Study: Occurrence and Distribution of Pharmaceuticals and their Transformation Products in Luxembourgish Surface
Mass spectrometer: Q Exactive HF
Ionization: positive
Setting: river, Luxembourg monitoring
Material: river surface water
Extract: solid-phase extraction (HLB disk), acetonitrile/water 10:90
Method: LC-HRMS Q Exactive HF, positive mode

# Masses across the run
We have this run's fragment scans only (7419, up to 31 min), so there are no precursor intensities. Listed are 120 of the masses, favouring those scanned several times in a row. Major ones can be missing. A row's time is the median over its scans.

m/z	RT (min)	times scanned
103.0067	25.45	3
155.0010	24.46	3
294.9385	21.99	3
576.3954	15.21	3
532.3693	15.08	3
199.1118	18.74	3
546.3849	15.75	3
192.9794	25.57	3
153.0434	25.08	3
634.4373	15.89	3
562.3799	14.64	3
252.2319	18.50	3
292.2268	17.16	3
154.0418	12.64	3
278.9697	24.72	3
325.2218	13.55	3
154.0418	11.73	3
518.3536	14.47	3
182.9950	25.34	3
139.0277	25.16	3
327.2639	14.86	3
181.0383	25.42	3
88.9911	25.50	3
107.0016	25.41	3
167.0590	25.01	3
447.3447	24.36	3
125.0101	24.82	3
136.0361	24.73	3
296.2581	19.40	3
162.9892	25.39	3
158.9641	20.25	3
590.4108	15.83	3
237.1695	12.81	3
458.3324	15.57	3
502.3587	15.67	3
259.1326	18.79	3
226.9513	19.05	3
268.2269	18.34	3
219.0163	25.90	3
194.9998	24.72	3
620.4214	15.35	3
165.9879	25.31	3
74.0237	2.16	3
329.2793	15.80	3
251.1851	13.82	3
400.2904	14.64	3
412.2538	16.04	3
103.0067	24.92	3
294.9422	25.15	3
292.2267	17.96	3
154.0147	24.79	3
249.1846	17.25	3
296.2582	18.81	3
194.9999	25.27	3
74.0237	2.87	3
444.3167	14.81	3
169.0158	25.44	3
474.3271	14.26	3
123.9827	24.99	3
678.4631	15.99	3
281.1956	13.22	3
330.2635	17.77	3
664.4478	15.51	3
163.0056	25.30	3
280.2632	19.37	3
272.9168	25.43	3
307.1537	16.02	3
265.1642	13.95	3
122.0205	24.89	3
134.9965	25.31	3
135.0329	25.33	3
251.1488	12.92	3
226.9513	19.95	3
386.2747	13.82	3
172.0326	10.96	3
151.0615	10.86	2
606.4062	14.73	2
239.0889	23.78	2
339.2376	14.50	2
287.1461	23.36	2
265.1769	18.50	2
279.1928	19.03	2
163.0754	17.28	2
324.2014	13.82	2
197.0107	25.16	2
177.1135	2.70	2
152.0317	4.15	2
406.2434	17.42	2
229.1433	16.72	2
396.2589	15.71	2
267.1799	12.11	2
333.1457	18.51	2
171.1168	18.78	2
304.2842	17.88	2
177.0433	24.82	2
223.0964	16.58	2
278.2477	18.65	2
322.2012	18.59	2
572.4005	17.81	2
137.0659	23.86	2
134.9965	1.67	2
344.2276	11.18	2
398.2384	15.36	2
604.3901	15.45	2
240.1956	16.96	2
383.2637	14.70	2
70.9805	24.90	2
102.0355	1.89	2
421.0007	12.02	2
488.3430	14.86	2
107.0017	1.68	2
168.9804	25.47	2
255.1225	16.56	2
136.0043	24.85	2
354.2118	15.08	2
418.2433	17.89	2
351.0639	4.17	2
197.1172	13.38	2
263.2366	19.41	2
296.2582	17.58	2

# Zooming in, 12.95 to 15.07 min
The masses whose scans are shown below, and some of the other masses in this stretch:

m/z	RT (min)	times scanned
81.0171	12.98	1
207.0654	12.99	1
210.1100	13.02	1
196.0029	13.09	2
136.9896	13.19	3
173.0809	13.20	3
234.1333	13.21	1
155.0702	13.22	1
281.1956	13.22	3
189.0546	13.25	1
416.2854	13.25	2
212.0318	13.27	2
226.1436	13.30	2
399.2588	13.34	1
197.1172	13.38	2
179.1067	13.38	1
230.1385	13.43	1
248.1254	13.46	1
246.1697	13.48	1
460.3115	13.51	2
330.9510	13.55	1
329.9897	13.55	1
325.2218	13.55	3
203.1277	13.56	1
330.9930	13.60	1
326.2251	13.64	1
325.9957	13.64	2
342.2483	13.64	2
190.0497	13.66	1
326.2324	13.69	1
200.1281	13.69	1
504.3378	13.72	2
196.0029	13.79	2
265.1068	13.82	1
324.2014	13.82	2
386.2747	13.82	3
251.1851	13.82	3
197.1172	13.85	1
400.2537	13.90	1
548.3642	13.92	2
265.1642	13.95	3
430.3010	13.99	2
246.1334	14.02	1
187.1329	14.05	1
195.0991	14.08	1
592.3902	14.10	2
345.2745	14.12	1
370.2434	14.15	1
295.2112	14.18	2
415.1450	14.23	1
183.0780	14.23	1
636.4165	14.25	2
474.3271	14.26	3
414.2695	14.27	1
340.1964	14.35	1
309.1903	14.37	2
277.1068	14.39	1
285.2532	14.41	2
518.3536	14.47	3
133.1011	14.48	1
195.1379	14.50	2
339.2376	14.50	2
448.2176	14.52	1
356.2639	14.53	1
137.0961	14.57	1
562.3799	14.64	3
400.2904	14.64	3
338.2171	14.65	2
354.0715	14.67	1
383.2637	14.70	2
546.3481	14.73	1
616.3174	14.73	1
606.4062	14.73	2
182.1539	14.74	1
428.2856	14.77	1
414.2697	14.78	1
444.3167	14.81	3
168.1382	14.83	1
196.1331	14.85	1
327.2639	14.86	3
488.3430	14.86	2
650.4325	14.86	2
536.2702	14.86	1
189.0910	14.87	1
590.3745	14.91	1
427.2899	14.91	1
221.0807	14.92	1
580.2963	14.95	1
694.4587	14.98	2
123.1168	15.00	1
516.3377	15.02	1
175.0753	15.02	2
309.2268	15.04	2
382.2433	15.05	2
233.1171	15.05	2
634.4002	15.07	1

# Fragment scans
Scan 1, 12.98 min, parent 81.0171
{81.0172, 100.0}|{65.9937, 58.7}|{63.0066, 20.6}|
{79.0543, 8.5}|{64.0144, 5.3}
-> Neutral losses: H2O to 63.0066.

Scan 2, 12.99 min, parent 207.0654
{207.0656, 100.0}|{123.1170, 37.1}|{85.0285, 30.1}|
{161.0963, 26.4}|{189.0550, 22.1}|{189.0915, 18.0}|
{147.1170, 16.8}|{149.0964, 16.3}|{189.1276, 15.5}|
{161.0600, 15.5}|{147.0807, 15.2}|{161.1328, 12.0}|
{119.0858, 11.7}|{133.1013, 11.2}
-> Composition C11H11O4+; not identified further.

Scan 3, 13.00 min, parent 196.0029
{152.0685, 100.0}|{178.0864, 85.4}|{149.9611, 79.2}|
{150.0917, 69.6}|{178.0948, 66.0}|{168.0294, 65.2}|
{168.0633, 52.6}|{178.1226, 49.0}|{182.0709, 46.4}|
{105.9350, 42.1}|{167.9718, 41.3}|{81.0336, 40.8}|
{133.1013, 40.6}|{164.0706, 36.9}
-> Likely iron adduct ion: FeC4H12O5+. A better scan would help confirm this.

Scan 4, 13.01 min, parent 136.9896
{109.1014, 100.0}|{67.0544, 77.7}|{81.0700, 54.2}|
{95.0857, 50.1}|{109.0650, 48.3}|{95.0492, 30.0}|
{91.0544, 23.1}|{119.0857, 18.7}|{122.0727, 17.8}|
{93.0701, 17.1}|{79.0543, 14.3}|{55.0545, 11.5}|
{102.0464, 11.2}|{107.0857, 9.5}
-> Not annotated.

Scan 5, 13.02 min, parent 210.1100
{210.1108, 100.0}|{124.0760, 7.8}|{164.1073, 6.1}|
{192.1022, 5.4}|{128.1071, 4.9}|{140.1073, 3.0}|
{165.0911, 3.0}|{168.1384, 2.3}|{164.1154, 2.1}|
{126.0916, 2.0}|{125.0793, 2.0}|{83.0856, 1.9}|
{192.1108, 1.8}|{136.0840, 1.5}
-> Composition C9H17NNaO3+; not identified further. This ion alone may not settle the call.

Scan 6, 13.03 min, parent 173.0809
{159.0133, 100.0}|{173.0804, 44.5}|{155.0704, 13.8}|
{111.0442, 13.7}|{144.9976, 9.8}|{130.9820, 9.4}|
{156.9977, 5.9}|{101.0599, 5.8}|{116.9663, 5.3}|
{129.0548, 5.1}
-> Composition C8H13O4+; not identified further. Possibly formed in the source. Some main peaks are unassigned, so the spectrum may be mixed.

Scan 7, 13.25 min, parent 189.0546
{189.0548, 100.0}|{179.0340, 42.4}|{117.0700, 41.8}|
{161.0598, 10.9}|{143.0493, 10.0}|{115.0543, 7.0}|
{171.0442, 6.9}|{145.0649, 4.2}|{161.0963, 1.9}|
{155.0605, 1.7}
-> Ion C11H9O3+, likely [M+H]+ of C11H8O3; structure open.
Peaks: 115.0543 C9H7+ (C2H2O3 lost) | 117.0700 C9H9+ (C2O3 lost) | 143.0493 C10H7O+ (CH2O2 lost) | 145.0649 C10H9O+ (CO2 lost) | 161.0598 C10H9O2+ (CO lost) | 171.0442 C11H7O2+ (H2O lost) | 189.0548 C11H9O3+ (precursor)

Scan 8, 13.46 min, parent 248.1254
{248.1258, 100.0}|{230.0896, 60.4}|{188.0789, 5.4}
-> Composition C12H19NNaO3+; not identified further. This ion alone may not settle the call.

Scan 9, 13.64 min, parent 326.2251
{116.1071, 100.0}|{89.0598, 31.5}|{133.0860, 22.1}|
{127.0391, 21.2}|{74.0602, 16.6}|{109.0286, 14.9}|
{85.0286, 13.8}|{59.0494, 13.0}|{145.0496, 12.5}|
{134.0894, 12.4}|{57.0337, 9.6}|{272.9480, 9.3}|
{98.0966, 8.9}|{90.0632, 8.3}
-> Ion formula probably C15H33O7+. What was isolated is the M+1 isotope of that ion.

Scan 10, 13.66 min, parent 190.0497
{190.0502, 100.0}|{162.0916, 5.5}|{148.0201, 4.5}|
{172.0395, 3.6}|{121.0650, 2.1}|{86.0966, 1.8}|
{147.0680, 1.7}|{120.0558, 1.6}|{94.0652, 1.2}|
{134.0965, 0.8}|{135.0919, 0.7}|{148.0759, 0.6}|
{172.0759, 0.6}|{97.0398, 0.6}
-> Ion C10H8NO3+, likely [M+H]+ of C10H7NO3; structure open.

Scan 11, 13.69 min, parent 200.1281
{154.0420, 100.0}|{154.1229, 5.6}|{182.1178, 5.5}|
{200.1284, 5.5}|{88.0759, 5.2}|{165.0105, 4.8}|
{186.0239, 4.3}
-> Ion formula probably C10H18NO3+.

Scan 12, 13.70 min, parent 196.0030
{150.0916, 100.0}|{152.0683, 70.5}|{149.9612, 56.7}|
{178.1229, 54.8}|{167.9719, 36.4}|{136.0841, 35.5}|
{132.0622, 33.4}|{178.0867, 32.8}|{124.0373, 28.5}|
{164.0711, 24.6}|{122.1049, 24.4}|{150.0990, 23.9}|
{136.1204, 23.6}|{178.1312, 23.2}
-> Likely iron adduct ion: FeC4H12O5+. A better scan would help confirm this.

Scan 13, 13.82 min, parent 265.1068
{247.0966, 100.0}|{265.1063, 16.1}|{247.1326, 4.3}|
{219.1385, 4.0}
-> Ion formula probably C12H18NaO5+. This ion alone may not settle the call.

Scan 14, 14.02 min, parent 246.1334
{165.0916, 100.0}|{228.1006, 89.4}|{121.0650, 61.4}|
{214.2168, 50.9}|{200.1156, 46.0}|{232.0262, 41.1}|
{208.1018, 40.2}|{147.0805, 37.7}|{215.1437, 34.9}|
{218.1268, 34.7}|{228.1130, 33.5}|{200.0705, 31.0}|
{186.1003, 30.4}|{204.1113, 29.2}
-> Ion formula probably C11H20NO5+.

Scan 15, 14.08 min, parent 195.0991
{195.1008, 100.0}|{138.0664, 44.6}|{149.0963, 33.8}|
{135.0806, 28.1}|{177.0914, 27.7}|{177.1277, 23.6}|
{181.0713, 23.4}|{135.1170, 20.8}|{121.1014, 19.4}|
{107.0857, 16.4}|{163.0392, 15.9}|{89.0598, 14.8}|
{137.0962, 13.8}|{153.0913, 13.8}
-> Ion formula probably C9H16NaO3+.

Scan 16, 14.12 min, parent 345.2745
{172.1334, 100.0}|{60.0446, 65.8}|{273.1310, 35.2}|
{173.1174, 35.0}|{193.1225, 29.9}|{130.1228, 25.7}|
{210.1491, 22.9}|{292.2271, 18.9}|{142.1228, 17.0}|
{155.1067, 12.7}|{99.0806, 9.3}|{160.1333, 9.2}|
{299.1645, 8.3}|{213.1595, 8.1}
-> Fragments with one fitting formula: 60.0446 C2H6NO+.

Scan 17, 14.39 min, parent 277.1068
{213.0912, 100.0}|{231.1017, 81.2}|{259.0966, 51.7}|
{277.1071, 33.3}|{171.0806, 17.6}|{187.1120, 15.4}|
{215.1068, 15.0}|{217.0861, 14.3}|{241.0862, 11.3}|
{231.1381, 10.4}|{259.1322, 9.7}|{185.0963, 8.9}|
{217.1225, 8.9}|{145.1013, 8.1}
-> Ion C15H17O5+, likely [M+H]+ of C15H16O5; structure open.
Peaks: 145.1013 C11H13+ | 171.0806 C12H11O+ | 185.0963 C13H13O+ (C2H4O4 lost) | 187.1120 C13H15O+ (C2H2O4 lost) | 213.0912 C14H13O2+ (CH2O2 + H2O lost) | 215.1068 C14H15O2+ (CH2O3 lost) | 217.0861 C13H13O3+ (C2H4O2 lost) | 231.1017 C14H15O3+ (CH2O2 lost) | 241.0862 C15H13O3+ (2 H2O lost) | 259.0966 C15H15O4+ (H2O lost) | 277.1071 C15H17O5+ (precursor)

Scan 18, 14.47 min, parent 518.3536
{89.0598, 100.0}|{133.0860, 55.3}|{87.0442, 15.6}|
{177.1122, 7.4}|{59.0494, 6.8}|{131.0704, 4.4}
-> Ion C23H52NO11+, likely [M+NH4]+ of C23H48O11; structure open.
Peaks: 59.0494 C3H7O+ | 87.0442 C4H7O2+ | 89.0598 C4H9O2+ | 131.0704 C6H11O3+ | 133.0860 C6H13O3+ | 177.1122 C8H17O4+

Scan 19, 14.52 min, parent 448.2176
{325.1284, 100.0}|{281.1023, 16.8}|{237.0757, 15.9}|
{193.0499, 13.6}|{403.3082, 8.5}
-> Composition C20H34NO10+; not identified further. Some main peaks are unassigned, so the spectrum may be mixed.

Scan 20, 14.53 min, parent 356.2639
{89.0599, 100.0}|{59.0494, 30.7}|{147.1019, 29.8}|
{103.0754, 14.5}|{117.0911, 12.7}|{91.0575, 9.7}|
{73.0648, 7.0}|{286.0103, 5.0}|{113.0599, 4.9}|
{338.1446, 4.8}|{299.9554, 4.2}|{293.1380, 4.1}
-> Ion C16H38NO7+, likely [M+NH4]+ of C16H34O7; structure open. Class: Organooxygen compounds.
Peaks: 59.0494 C3H7O+ | 73.0648 C4H9O+ | 89.0599 C4H9O2+ | 103.0754 C5H11O2+ | 113.0599 C6H9O2+ | 117.0911 C6H13O2+ | 147.1019 C7H15O3+
Ranked candidates for C16H34O7 [M+NH4]+: CC(O)COC(C)COC(C)COC(C)COCCOCCO (0.35) | CC(CO)OCC(C)OCC(C)OCC(C)OCCOCCO (in silico) (0.13) | CC(COCCO)OCC(C)OCC(C)OCC(C)OCCO (0.04) | something else (0.48)

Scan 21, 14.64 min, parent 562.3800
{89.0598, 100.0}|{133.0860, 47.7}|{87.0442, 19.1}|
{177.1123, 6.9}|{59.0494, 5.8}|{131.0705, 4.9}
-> Ion C25H56NO12+, likely [M+NH4]+ of C25H52O12; structure open.
Peaks: 59.0494 C3H7O+ | 87.0442 C4H7O2+ | 89.0598 C4H9O2+ | 131.0705 C6H11O3+ | 133.0860 C6H13O3+ | 177.1123 C8H17O4+
Ranked candidates for C25H52O12 [M+NH4]+: CC(C)OCCOCCOCCOCCOCCOCCOCCOCCOCCOCCOCCO (0.06) | CCOCCOCCOCCOCCOCCOCCOCCOCCOCCOCCOCCOC (0.05) | CC(COCCOCCOCCOCCOCCO)OCC(C)OCC(C)OCCOCCOCCO (in silico) (0.04) | something else (0.85)

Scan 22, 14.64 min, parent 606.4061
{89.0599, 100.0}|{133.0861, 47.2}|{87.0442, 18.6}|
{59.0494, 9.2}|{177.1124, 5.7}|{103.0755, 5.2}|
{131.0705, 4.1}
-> Ion C27H60NO13+, likely [M+NH4]+ of C27H56O13; structure open. Class: Organooxygen compounds.
Peaks: 59.0494 C3H7O+ | 87.0442 C4H7O2+ | 89.0599 C4H9O2+ | 103.0755 C5H11O2+ | 131.0705 C6H11O3+ | 133.0861 C6H13O3+ | 177.1124 C8H17O4+

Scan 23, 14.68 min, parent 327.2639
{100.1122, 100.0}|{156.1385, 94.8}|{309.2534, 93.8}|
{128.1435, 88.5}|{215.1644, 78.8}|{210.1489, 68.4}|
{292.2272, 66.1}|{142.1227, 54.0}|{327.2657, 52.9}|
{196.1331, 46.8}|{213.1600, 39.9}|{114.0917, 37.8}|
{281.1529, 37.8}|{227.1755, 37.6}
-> Ion formula probably C18H35N2O3+.
Peaks: 100.1122 C6H14N+ | 114.0917 C6H12NO+ | 128.1435 C8H18N+ | 142.1227 C8H16NO+ | 156.1385 C9H18NO+ | 196.1331 C11H18NO2+ | 210.1489 C12H20NO2+ | 213.1600 C11H21N2O2+ | 215.1644 C12H23O3+ | 227.1755 C12H23N2O2+ | 292.2272 C18H30NO2+ (H2O + NH3 lost) | 309.2534 C18H33N2O2+ (H2O lost) | 327.2657 C18H35N2O3+ (precursor)

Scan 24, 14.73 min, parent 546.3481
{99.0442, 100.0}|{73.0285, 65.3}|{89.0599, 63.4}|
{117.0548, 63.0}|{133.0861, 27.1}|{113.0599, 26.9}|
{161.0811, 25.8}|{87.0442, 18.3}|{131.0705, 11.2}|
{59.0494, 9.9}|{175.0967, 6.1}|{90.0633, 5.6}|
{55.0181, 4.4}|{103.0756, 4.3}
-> Ion C24H52NO12+, likely [M+NH4]+ of C24H48O12; structure open.
Peaks: 55.0181 C3H3O+ | 59.0494 C3H7O+ | 73.0285 C3H5O2+ | 87.0442 C4H7O2+ | 89.0599 C4H9O2+ | 99.0442 C5H7O2+ | 103.0756 C5H11O2+ | 113.0599 C6H9O2+ | 117.0548 C5H9O3+ | 131.0705 C6H11O3+ | 133.0861 C6H13O3+ | 161.0811 C7H13O4+ | 175.0967 C8H15O4+

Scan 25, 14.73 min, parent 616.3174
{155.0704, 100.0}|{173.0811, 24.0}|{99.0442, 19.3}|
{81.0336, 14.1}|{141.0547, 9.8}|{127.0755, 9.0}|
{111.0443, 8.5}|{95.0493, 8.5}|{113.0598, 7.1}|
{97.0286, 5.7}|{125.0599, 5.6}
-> Ion C26H50NO15+, likely [M+NH4]+ of C26H46O15; structure open.
Peaks: 81.0336 C5H5O+ | 95.0493 C6H7O+ | 97.0286 C5H5O2+ | 99.0442 C5H7O2+ | 111.0443 C6H7O2+ | 113.0598 C6H9O2+ | 125.0599 C7H9O2+ | 127.0755 C7H11O2+ | 141.0547 C7H9O3+ | 155.0704 C8H11O3+ | 173.0811 C8H13O4+

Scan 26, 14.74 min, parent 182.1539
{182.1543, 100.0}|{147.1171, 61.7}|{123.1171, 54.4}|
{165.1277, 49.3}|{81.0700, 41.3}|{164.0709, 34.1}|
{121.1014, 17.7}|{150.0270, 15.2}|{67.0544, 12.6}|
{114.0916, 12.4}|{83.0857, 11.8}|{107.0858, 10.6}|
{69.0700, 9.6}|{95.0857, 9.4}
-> Composition C11H20NO+; not identified further.
Peaks: 67.0544 C5H7+ | 69.0700 C5H9+ | 81.0700 C6H9+ | 83.0857 C6H11+ (C5H9NO lost) | 95.0857 C7H11+ (C4H9NO lost) | 107.0858 C8H11+ (C3H9NO lost) | 114.0916 C6H12NO+ (C5H8 lost) | 121.1014 C9H13+ (C2H7NO lost) | 123.1171 C9H15+ (C2H5NO lost) | 147.1171 C11H15+ (H2O + NH3 lost) | 165.1277 C11H17O+ (NH3 lost) | 182.1543 C11H20NO+ (precursor)

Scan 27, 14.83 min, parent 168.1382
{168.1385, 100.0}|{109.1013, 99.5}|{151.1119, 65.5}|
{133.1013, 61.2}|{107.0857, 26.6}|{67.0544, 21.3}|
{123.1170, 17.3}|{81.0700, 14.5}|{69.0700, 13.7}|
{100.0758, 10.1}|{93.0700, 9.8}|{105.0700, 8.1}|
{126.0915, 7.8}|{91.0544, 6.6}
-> Level 3: related to the [M+H-H2O]+ ion of 3-hydroxy-4-decenoic acid, CCCCCC=CC(O)CC(=O)O, with +HN -O (-0.9840 Da). Ion formula C10H18NO+. Likely change: O replaced by NH (such as acid to amide).
Peaks: 67.0544 C5H7+ | 69.0700 C5H9+ (C5H9NO lost) | 81.0700 C6H9+ (C4H9NO lost) | 91.0544 C7H7+ | 93.0700 C7H9+ (C3H9NO lost) | 100.0758 C5H10NO+ (C5H8 lost) | 105.0700 C8H9+ | 107.0857 C8H11+ (C2H7NO lost) | 109.1013 C8H13+ (C2H5NO lost) | 123.1170 C9H15+ (CH3NO lost) | 126.0915 C7H12NO+ (C3H6 lost) | 133.1013 C10H13+ (H2O + NH3 lost) | 151.1119 C10H15O+ (NH3 lost) | 168.1385 C10H18NO+ (precursor)

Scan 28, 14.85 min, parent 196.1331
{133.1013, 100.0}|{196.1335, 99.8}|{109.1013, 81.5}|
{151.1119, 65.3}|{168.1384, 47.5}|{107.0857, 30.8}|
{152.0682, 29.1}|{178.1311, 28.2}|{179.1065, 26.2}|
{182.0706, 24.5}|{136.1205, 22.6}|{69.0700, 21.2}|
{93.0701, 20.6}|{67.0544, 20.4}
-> Neutral losses: NH3 to 179.1065, CO to 168.1384, CH3NO to 151.1119. Tentative formulas, best first: C11H18NO2+ 0.83. Assuming C11H18NO2+: peaks explained: 179.1065 C11H15O2+, 168.1384 C10H18NO+, 151.1119 C10H15O+, 133.1013 C10H13+, 109.1013 C8H13+, 107.0857 C8H11+, 93.0701 C7H9+, 69.0700 C5H9+, 67.0544 C5H7+.

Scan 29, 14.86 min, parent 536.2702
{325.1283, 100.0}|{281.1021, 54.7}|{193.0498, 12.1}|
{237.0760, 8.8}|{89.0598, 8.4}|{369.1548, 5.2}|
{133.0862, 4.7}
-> Ion C24H42NO12+, likely [M+NH4]+ of C24H38O12; structure open. Some main peaks are unassigned, so the spectrum may be mixed.

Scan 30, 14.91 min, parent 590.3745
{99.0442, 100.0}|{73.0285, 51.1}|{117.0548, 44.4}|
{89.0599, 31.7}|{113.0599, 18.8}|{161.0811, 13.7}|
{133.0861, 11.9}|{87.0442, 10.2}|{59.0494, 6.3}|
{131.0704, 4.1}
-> Ion C26H56NO13+, likely [M+NH4]+ of C26H52O13; structure open.
Peaks: 59.0494 C3H7O+ | 73.0285 C3H5O2+ | 87.0442 C4H7O2+ | 89.0599 C4H9O2+ | 99.0442 C5H7O2+ | 113.0599 C6H9O2+ | 117.0548 C5H9O3+ | 131.0704 C6H11O3+ | 133.0861 C6H13O3+ | 161.0811 C7H13O4+
Ranked candidates for C26H52O13 [M+NH4]+: CC(C)OCCOCCOCCOCCOCCOCCOCCOCCOCCOCCOCCC(=O)O (0.10) | CCCOCCOCCOCCOCCOCCOCCOCCOCCOCCOCCOCCC(=O)O (0.05) | something else (0.85)

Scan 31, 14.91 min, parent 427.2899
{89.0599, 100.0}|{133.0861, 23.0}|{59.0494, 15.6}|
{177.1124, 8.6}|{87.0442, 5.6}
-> Ion C20H43O9+, likely [M+H]+ of C20H42O9; structure open.
Peaks: 59.0494 C3H7O+ | 87.0442 C4H7O2+ | 89.0599 C4H9O2+ | 133.0861 C6H13O3+ | 177.1124 C8H17O4+

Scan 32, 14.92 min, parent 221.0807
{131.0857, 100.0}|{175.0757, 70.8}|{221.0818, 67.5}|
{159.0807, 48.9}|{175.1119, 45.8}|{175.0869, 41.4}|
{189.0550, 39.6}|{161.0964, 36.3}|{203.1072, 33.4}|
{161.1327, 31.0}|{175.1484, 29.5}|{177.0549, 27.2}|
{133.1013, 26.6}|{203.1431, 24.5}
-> Composition C12H13O4+; not identified further.
Peaks: 131.0857 C10H11+ (C2H2O4 lost) | 133.1013 C10H13+ (C2O4 lost) | 159.0807 C11H11O+ (CH2O3 lost) | 175.0757 C11H11O2+ (CH2O2 lost) | 177.0549 C10H9O3+ (C2H4O lost) | 189.0550 C11H9O3+ (CH4O lost) | 221.0818 C12H13O4+ (precursor)

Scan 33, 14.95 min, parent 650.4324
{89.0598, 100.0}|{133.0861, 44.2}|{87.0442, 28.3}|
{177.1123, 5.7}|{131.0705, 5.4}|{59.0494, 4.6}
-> Ion C29H64NO14+, likely [M+NH4]+ of C29H60O14; structure open. Class: Organooxygen compounds.
Peaks: 59.0494 C3H7O+ | 87.0442 C4H7O2+ | 89.0598 C4H9O2+ | 131.0705 C6H11O3+ | 133.0861 C6H13O3+ | 177.1123 C8H17O4+

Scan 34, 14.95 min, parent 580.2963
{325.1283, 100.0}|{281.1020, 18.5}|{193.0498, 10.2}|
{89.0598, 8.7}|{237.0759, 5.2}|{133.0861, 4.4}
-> Fragments with one fitting formula: 89.0598 C4H9O2+. Tentative formulas, best first: C30H46NO8S+ 0.08.

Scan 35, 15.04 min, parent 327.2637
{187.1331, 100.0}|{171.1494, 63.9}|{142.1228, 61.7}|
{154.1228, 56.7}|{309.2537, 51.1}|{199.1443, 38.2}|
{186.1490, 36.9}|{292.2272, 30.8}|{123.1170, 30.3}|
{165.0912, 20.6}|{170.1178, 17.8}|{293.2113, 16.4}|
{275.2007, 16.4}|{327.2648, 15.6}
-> Ion formula probably C18H35N2O3+. A better scan would help confirm this.
Peaks: 123.1170 C9H15+ | 142.1228 C8H16NO+ | 154.1228 C9H16NO+ | 165.0912 C10H13O2+ | 170.1178 C9H16NO2+ | 171.1494 C9H19N2O+ | 186.1490 C10H20NO2+ | 187.1331 C10H19O3+ | 199.1443 C10H19N2O2+ | 292.2272 C18H30NO2+ (H2O + NH3 lost) | 309.2537 C18H33N2O2+ (H2O lost) | 327.2648 C18H35N2O3+ (precursor)

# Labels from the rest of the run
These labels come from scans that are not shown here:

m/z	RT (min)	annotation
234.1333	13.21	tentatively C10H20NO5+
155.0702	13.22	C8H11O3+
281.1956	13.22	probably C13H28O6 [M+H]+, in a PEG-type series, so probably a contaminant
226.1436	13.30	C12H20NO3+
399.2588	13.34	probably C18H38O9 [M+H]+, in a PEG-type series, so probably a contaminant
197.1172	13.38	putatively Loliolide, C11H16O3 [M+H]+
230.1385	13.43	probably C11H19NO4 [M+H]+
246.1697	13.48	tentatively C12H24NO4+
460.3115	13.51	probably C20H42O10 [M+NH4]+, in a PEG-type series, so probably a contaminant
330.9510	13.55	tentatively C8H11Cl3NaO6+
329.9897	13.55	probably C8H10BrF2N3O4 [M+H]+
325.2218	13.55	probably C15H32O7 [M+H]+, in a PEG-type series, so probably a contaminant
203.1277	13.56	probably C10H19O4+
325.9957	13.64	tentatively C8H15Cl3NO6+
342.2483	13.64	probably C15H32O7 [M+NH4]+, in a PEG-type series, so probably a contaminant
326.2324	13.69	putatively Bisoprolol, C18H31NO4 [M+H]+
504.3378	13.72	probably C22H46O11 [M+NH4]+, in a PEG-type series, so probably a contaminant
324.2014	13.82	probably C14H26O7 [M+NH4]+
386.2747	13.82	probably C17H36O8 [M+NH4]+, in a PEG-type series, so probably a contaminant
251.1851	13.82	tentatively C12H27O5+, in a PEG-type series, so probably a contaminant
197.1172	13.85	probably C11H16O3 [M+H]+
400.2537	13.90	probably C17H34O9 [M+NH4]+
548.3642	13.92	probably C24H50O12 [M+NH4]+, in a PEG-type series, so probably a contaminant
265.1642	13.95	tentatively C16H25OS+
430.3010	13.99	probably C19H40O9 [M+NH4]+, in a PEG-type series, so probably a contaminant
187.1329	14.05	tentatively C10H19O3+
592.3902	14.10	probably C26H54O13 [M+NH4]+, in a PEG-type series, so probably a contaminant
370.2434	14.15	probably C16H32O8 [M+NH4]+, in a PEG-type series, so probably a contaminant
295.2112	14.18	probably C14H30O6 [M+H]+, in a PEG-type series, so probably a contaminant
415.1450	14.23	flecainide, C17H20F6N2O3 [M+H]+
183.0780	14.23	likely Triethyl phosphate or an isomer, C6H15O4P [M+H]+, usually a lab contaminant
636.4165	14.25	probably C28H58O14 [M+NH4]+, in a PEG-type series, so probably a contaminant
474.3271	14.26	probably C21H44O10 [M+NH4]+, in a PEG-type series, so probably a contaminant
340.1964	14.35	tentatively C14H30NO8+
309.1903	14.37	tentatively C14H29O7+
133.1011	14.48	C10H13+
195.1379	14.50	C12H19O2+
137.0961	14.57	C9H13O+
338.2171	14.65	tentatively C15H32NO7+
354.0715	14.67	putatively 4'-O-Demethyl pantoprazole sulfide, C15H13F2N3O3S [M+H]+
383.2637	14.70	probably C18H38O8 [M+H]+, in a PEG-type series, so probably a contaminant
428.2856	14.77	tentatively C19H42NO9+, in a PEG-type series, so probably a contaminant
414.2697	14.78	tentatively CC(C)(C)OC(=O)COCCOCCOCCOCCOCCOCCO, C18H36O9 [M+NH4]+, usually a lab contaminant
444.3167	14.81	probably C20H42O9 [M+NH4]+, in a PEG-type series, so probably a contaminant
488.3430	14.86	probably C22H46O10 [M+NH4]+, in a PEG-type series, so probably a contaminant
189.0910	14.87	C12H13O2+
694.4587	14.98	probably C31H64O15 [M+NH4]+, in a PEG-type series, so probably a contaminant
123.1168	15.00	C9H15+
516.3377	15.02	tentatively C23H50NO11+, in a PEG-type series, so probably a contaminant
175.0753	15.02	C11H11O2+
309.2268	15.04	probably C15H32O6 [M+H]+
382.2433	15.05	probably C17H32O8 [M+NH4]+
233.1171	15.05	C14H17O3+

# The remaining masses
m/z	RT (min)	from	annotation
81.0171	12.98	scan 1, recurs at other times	unassigned (perhaps background, or a peak's tail)
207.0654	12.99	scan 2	probably C11H11O4+
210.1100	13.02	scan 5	probably C9H17NNaO3+
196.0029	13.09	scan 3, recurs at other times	probably an iron adduct ion (perhaps background, or a peak's tail)
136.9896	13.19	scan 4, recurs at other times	unassigned (perhaps background, or a peak's tail)
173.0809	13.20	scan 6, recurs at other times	probably C8H13O4+ (the spectrum may be mixed) (perhaps background, or a peak's tail)
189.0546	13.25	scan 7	probably C11H8O3 [M+H]+
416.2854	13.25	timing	probably [M+NH4]+ of the molecule that gives 399.2588 (C18H38O9), in a PEG-type series, so probably a contaminant
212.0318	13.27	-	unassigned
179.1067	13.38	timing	probably [M+H-H2O]+ of the molecule that gives 197.1172 (putatively Loliolide)
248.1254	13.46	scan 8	probably C12H19NNaO3+
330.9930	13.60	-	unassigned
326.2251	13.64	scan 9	perhaps an isotope peak of C15H33O7+
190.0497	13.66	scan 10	probably C10H7NO3 [M+H]+
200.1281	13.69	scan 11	tentatively C10H18NO3+
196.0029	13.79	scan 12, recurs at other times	probably an iron adduct ion (perhaps background, or a peak's tail)
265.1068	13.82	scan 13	tentatively C12H18NaO5+
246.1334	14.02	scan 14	tentatively C11H20NO5+
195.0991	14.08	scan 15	tentatively C9H16NaO3+
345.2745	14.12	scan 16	unassigned
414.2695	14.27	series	likely a PEG-type polymer or detergent, in a series 44.026 Da apart in neutral mass
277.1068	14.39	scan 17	probably C15H16O5 [M+H]+
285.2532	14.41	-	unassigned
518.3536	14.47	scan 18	probably C23H48O11 [M+NH4]+, in a PEG-type series, so probably a contaminant
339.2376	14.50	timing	probably [M+H]+ of the molecule that gives 356.2639 (C16H34O7), in a PEG-type series, so probably a contaminant
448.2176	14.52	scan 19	probably C20H34NO10+ (the spectrum may be mixed), in a PEG-type series, so probably a contaminant
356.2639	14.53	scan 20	probably C16H34O7 [M+NH4]+, in a PEG-type series, so probably a contaminant
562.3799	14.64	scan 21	probably C25H52O12 [M+NH4]+, in a PEG-type series, so probably a contaminant
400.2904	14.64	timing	probably [M+NH4]+ of the molecule that gives 383.2637 (C18H38O8), in a PEG-type series, so probably a contaminant
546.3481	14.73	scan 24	probably C24H48O12 [M+NH4]+, in a PEG-type series, so probably a contaminant
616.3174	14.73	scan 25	probably C26H46O15 [M+NH4]+
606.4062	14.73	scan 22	probably C27H56O13 [M+NH4]+, in a PEG-type series, so probably a contaminant
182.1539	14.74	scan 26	C11H20NO+
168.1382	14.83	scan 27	C10H18NO+
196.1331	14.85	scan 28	unassigned
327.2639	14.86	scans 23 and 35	tentatively C18H35N2O3+
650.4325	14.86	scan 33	probably C29H60O14 [M+NH4]+, in a PEG-type series, so probably a contaminant
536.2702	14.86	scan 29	probably C24H38O12 [M+NH4]+ (the spectrum may be mixed), in a PEG-type series, so probably a contaminant
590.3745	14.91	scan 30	probably C26H52O13 [M+NH4]+, in a PEG-type series, so probably a contaminant
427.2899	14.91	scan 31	probably C20H42O9 [M+H]+, in a PEG-type series, so probably a contaminant
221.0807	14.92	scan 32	C12H13O4+
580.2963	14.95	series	likely a PEG-type polymer or detergent, in a series 44.026 Da apart in neutral mass
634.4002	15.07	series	likely a PEG-type polymer or detergent, in a series 44.026 Da apart in neutral mass

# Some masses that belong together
- At 13.34 min, 2 masses probably come from one molecule, C18H38O9, in a PEG-type series, so probably a contaminant: 399.2588 [M+H]+ and 416.2854 [M+NH4]+.
- At 13.38 min, 2 masses probably come from one molecule, putatively Loliolide (C11H16O3): 197.1172 [M+H]+ and 179.1067 [M+H-H2O]+.
- At 14.53 min, 2 masses probably come from one molecule, C16H34O7, in a PEG-type series, so probably a contaminant: 356.2639 [M+NH4]+ and 339.2376 [M+H]+.
- At 14.70 min, 2 masses probably come from one molecule, C18H38O8, in a PEG-type series, so probably a contaminant: 383.2637 [M+H]+ and 400.2904 [M+NH4]+.